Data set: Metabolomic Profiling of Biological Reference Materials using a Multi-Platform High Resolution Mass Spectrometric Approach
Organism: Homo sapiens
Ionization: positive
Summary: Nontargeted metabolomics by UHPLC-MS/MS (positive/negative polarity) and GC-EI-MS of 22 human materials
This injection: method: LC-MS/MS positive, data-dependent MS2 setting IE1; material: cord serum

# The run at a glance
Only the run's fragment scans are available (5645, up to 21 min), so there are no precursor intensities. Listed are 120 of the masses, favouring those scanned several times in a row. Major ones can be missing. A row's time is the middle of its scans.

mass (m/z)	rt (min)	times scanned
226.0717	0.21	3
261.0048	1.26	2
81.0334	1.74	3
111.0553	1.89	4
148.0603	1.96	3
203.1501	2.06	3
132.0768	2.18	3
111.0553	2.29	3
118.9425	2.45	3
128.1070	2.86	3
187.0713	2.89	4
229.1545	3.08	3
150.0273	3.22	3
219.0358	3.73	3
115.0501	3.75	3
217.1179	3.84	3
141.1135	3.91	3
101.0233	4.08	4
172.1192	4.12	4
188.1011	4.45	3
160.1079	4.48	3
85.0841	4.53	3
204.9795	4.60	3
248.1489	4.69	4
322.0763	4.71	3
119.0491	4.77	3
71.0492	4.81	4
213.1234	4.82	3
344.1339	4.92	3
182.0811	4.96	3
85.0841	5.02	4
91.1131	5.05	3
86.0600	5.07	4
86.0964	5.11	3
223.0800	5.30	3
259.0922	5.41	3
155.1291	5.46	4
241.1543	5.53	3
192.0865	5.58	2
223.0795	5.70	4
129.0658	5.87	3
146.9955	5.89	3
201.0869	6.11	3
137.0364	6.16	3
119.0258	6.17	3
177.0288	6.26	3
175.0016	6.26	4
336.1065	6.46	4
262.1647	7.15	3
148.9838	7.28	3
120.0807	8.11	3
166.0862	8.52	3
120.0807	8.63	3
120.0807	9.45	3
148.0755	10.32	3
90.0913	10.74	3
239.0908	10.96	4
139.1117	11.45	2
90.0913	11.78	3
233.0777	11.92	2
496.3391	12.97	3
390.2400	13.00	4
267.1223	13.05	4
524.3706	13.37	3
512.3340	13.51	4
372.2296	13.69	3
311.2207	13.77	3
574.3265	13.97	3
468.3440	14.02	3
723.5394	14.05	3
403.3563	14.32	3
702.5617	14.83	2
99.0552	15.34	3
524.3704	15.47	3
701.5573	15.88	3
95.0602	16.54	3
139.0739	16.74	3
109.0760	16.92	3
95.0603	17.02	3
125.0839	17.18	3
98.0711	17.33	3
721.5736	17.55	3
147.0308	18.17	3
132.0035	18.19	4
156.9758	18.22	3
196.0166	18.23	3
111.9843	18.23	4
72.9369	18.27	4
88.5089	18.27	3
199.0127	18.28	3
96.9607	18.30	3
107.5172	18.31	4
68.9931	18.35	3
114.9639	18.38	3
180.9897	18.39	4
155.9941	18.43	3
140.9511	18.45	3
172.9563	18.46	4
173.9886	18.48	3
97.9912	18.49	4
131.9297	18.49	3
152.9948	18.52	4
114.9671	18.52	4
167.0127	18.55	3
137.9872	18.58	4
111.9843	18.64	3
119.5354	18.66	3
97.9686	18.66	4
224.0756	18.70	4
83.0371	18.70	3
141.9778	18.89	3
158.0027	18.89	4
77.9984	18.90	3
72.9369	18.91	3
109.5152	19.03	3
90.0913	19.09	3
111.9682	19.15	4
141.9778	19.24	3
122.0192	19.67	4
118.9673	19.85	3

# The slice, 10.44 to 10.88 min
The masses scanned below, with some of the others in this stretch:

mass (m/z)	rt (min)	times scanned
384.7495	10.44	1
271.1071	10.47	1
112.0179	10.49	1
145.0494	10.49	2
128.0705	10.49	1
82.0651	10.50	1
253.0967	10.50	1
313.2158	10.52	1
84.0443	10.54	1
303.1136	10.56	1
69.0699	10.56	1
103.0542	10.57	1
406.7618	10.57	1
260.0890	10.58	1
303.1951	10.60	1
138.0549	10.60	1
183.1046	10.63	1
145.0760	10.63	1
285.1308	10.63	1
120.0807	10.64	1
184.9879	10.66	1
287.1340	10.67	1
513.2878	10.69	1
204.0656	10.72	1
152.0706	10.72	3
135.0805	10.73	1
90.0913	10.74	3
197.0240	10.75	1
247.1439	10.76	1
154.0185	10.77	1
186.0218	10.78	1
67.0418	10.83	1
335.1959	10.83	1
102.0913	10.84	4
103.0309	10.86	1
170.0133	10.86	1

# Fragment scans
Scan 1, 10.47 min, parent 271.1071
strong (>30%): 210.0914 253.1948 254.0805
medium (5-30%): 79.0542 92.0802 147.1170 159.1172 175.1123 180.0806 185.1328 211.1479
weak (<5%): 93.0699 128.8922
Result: Best ion formula, uncertain: C15H15N2O3+. Another ion of the same compound would help confirm this.

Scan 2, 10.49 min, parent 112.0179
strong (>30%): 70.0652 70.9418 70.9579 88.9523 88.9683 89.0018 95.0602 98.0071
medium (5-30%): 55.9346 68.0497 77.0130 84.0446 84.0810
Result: Likely inorganic or metal-containing ion.

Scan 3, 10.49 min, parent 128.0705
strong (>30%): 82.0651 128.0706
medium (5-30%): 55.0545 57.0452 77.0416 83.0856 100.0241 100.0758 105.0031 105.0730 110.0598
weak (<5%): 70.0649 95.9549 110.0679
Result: Ion formula C6H10NO2+; adduct and structure open.
Peak assignments:
128.0706: C6H10NO2+ (precursor)
110.0598: C6H8NO+
100.0758: C5H10NO+
82.0651: C5H8N+
70.0649: C4H8N+
55.0545: C4H7+

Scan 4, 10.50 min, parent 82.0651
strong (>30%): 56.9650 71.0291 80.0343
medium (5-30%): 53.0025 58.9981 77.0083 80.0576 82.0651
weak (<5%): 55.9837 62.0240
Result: Ion formula C5H8N+; adduct and structure open. Another ion of the same compound would help confirm this. Much of the strong signal is not assigned to this ion.

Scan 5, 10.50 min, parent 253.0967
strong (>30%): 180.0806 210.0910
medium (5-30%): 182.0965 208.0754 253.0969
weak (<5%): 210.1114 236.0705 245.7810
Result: [M+H]+, C15H12N2O2, NC(=O)N1c2ccccc2C2OC2c2ccccc21, Carbamazepine-10,11-epoxide [level 2].
Peak assignments:
253.0969: C15H13N2O2+ (precursor)
236.0705: C15H10NO2+
210.0910: C14H12NO+
208.0754: C14H10NO+
182.0965: C13H12N+
180.0806: C13H10N+

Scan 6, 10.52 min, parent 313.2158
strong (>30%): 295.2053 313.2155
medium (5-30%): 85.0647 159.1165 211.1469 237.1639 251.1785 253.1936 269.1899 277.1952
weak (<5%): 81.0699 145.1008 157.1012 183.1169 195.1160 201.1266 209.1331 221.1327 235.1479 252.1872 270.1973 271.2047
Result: Ion formula C21H29O2+; adduct and structure open.
Peak assignments:
313.2155: C21H29O2+ (precursor)
295.2053: C21H27O+
277.1952: C21H25+
271.2047: C19H27O+
269.1899: C19H25O+
251.1785: C19H23+
237.1639: C18H21+
235.1479: C18H19+
209.1331: C16H17+
201.1266: C14H17O+
195.1160: C15H15+
183.1169: C14H15+
159.1165: C12H15+
157.1012: C12H13+
145.1008: C11H13+
85.0647: C5H9O+
81.0699: C6H9+

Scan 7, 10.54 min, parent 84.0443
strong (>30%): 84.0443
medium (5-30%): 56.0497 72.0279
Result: C4H6NO+; most likely C4H5NO as [M+H]+. No structure assigned. This scan alone may not settle the call.
Peak assignments:
84.0443: C4H6NO+ (precursor)
56.0497: C3H6N+

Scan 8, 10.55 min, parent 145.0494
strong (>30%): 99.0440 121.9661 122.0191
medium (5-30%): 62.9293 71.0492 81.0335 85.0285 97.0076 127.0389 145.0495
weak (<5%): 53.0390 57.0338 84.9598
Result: Ion formula C6H9O4+; adduct and structure open.

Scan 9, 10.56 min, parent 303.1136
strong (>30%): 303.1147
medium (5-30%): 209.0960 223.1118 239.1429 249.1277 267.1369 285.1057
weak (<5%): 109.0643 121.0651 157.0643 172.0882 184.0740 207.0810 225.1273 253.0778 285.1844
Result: Best ion formula, uncertain: C18H20ClO2+.
Peak assignments:
303.1147: C18H20ClO2+ (precursor)
267.1369: C18H19O2+
253.0778: C17H14Cl+
249.1277: C18H17O+
239.1429: C17H19O+
225.1273: C16H17O+
223.1118: C16H15O+
209.0960: C15H13O+
207.0810: C15H11O+
172.0882: C12H12O+•
157.0643: C11H9O+
121.0651: C8H9O+
109.0643: C7H9O+

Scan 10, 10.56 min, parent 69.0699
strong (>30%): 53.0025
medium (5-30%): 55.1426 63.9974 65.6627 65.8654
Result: Best ion formula, uncertain: C5H9+. This scan alone may not settle the call.

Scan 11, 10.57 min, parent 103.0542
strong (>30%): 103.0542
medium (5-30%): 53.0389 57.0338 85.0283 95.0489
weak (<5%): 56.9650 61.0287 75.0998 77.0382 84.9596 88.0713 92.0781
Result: Ion formula C8H7+; adduct and structure open.

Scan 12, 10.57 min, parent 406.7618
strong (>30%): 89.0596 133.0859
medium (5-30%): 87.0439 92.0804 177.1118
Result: Fragments with one fitting formula: 133.0859 C6H13O3+, 89.0596 C4H9O2+, 87.0439 C4H7O2+.

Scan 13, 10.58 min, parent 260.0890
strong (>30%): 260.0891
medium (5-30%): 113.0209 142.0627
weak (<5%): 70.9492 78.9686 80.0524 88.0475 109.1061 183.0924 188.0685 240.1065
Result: [M+Na]+ of C12H15NO4: N-lactoyl-phenylalanine, CC(O)C(=O)NC(Cc1ccccc1)C(=O)O. Likely class: Carboxylic acids and derivatives.
Structure candidates for C12H15NO4 [M+Na]+, most likely first:
N-lactoyl-phenylalanine, CC(O)C(=O)NC(Cc1ccccc1)C(=O)O 92%
not listed 8%
Peak assignments:
260.0891: C12H15NNaO4+ (precursor)
188.0685: C9H11NNaO2+
142.0627: C8H9NNa+
113.0209: C3H6NaO3+

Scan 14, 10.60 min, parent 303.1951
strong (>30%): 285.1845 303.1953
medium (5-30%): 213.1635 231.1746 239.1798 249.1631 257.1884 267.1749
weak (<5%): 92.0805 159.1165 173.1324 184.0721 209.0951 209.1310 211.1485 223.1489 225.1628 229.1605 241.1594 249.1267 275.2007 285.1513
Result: Ion formula C19H27O3+; adduct and structure open.
Structure candidates, most likely first:
CC12CCC3C(CCC4=CCCCC43C=O)C1CC(O)C2=O as [M+H]+ 8%
CC12CCC3C(CC=C4CC(O)CCC43C)C1CC(=O)C2=O as [M+H]+ 7%
CC12CCC(O)CC1=CCC1C2CCC2(C)C(=O)C3OC3C12 as [M+H]+ 6%
CC12CCC3C(C(O)C=C4CC(O)CCC43C)C1CC(O)C2=O as [M+H-H2O]+ 4%
CC12CCC3C(CCC4CC(=O)C(=O)CC43C)C1CCC2=O as [M+H]+ 4%
not listed 71%
Peak assignments:
303.1953: C19H27O3+ (precursor)
285.1845: C19H25O2+
267.1749: C19H23O+
249.1631: C19H21+
239.1798: C18H23+
231.1746: C16H23O+
213.1635: C16H21+
211.1485: C16H19+
173.1324: C13H17+
159.1165: C12H15+

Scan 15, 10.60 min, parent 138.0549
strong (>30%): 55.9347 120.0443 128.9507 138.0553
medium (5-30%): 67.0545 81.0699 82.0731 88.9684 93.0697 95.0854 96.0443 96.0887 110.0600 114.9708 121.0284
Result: Ion formula C7H8NO2+; adduct and structure open.

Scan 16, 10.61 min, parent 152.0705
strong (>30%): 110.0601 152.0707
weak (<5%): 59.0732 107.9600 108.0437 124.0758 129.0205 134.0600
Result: Ion formula C8H10NO2+; adduct and structure open.
Peak assignments:
152.0707: C8H10NO2+ (precursor)
134.0600: C8H8NO+
124.0758: C7H10NO+
110.0601: C6H8NO+

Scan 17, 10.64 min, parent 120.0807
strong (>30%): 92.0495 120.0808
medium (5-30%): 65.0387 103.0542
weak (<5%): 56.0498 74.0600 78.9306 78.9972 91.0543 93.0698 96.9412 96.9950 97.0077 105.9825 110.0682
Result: Ion formula C8H10N+; adduct and structure open.
Peak assignments:
120.0808: C8H10N+ (precursor)
103.0542: C8H7+
93.0698: C7H9+
92.0495: C6H6N+
91.0543: C7H7+
65.0387: C5H5+

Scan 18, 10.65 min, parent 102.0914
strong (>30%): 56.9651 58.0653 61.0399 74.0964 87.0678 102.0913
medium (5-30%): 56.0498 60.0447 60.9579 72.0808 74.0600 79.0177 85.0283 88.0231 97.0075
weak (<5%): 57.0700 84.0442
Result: Ion formula C5H12NO+; adduct and structure open.
Peak assignments:
102.0913: C5H12NO+ (precursor)
74.0964: C4H12N+
74.0600: C3H8NO+
72.0808: C4H10N+
60.0447: C2H6NO+
58.0653: C3H8N+
57.0700: C4H9+
56.0498: C3H6N+

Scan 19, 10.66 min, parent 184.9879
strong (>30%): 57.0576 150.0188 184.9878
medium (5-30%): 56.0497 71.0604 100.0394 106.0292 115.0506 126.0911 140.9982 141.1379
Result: Losses from the precursor: CO2 to 140.9982.

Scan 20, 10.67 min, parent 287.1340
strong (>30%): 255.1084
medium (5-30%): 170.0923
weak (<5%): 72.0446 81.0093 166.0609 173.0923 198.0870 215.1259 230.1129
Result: Losses from the precursor: CH4O to 255.1084. Fragments with one fitting formula: 170.0923 C7H12N3O2+. Tentative formulas, best first: C10H23O9+ 0.15; C11H19N4O5+ 0.13.

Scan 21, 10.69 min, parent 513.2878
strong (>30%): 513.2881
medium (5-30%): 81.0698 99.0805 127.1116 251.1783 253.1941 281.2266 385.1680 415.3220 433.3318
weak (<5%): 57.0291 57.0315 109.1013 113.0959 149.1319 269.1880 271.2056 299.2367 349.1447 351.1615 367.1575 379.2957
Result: Best ion formula, uncertain: C27H45O7S+. Likely class: Steroids and steroid derivatives.
Structure candidates for C27H44O7S [M+H]+, most likely first:
CC(C)CC1OC1C(C)C1CCC2C3=CCC4C(OS(=O)(=O)O)C(O)C(O)CC4(C)C3CCC21C 14%
not listed 86%
Peak assignments:
513.2881: C27H45O7S+ (precursor)
433.3318: C27H45O4+
415.3220: C27H43O3+
385.1680: C19H29O6S+
367.1575: C19H27O5S+
351.1615: C19H27O4S+
299.2367: C21H31O+
281.2266: C21H29+
271.2056: C19H27O+
253.1941: C19H25+
149.1319: C11H17+
127.1116: C8H15O+
113.0959: C7H13O+
109.1013: C8H13+
99.0805: C6H11O+
81.0698: C6H9+

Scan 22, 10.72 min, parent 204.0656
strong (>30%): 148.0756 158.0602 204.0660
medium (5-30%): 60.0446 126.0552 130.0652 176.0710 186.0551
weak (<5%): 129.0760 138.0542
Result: C11H10NO3+; most likely C11H9NO3 as [M+H]+. No structure assigned.
Structure candidates for C11H9NO3 [M+H]+, most likely first:
Indole-3-pyrubate, O=C(O)C(=O)Cc1c[nH]c2ccccc12 18%
not listed 82%
Peak assignments:
204.0660: C11H10NO3+ (precursor)
186.0551: C11H8NO2+
176.0710: C10H10NO2+
158.0602: C10H8NO+
148.0756: C9H10NO+
138.0542: C7H8NO2+
130.0652: C9H8N+

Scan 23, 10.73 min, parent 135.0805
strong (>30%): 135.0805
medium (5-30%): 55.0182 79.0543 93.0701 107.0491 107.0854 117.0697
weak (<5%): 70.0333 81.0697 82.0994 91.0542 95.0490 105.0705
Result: Ion formula C9H11O+; adduct and structure open.
Peak assignments:
135.0805: C9H11O+ (precursor)
117.0697: C9H9+
107.0854: C8H11+
107.0491: C7H7O+
105.0705: C8H9+
95.0490: C6H7O+
93.0701: C7H9+
91.0542: C7H7+
81.0697: C6H9+
79.0543: C6H7+
55.0182: C3H3O+

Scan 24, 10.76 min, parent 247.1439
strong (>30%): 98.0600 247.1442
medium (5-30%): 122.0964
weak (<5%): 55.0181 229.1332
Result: Ion formula C14H19N2O2+; adduct and structure open. Likely class: Carboxylic acids and derivatives.
Peak assignments:
247.1442: C14H19N2O2+ (precursor)
122.0964: C8H12N+
98.0600: C5H8NO+

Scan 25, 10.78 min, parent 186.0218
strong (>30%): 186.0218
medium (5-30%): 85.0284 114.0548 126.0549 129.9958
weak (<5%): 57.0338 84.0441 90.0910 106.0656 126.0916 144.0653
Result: C7H8NO3S+; most likely C7H7NO3S as [M+H]+. No structure assigned.
Peak assignments:
186.0218: C7H8NO3S+ (precursor)
129.9958: C4H4NO2S+
126.0549: C6H8NO2+
114.0548: C5H8NO2+
106.0656: C7H8N+
85.0284: C4H5O2+
84.0441: C4H6NO+
57.0338: C3H5O+

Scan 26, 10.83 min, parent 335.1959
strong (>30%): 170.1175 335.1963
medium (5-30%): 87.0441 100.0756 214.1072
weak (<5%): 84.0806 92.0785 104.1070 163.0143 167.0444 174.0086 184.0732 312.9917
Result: C18H27N2O4+; most likely C18H26N2O4 as [M+H]+. No structure assigned.
Peak assignments:
335.1963: C18H27N2O4+ (precursor)
214.1072: C10H16NO4+
170.1175: C9H16NO2+
100.0756: C5H10NO+
87.0441: C4H7O2+

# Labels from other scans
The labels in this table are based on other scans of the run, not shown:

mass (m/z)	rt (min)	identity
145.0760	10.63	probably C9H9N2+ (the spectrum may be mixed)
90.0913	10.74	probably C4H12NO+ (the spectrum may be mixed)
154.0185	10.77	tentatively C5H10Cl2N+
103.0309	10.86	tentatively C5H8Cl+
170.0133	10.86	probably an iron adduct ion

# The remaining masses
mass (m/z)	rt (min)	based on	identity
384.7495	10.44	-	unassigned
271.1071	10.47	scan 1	tentatively C15H15N2O3+
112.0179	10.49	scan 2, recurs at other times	probably an inorganic or metal-containing ion (perhaps background, or a peak's tail)
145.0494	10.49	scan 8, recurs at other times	probably C6H9O4+ (perhaps background, or a peak's tail)
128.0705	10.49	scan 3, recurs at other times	C6H10NO2+ (perhaps background, or a peak's tail)
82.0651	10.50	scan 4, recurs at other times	probably C5H8N+ (the spectrum may be mixed) (perhaps background, or a peak's tail)
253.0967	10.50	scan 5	putatively Carbamazepine-10,11-epoxide, C15H12N2O2 [M+H]+
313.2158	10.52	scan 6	C21H29O2+
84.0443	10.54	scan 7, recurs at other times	probably C4H5NO [M+H]+ (perhaps background, or a peak's tail)
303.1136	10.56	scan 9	tentatively C18H20ClO2+
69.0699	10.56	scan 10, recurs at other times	tentatively C5H9+ (perhaps background, or a peak's tail)
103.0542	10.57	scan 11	probably C8H7+
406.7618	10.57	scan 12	unassigned
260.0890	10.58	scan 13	N-lactoyl-phenylalanine, C12H15NO4 [M+Na]+
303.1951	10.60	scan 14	C19H27O3+
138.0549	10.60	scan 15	probably C7H8NO2+
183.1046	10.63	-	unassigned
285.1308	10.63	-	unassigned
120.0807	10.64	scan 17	C8H10N+
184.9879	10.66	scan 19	unassigned
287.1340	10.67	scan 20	unassigned
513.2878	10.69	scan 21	tentatively C27H45O7S+
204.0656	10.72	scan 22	probably C11H9NO3 [M+H]+
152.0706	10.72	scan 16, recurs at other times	C8H10NO2+ (perhaps background, or a peak's tail)
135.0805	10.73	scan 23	C9H11O+
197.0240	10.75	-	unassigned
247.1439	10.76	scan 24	C14H19N2O2+
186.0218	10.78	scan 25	probably C7H7NO3S [M+H]+
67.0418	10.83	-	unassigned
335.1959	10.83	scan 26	probably C18H26N2O4 [M+H]+
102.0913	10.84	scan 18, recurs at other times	C5H12NO+ (perhaps background, or a peak's tail)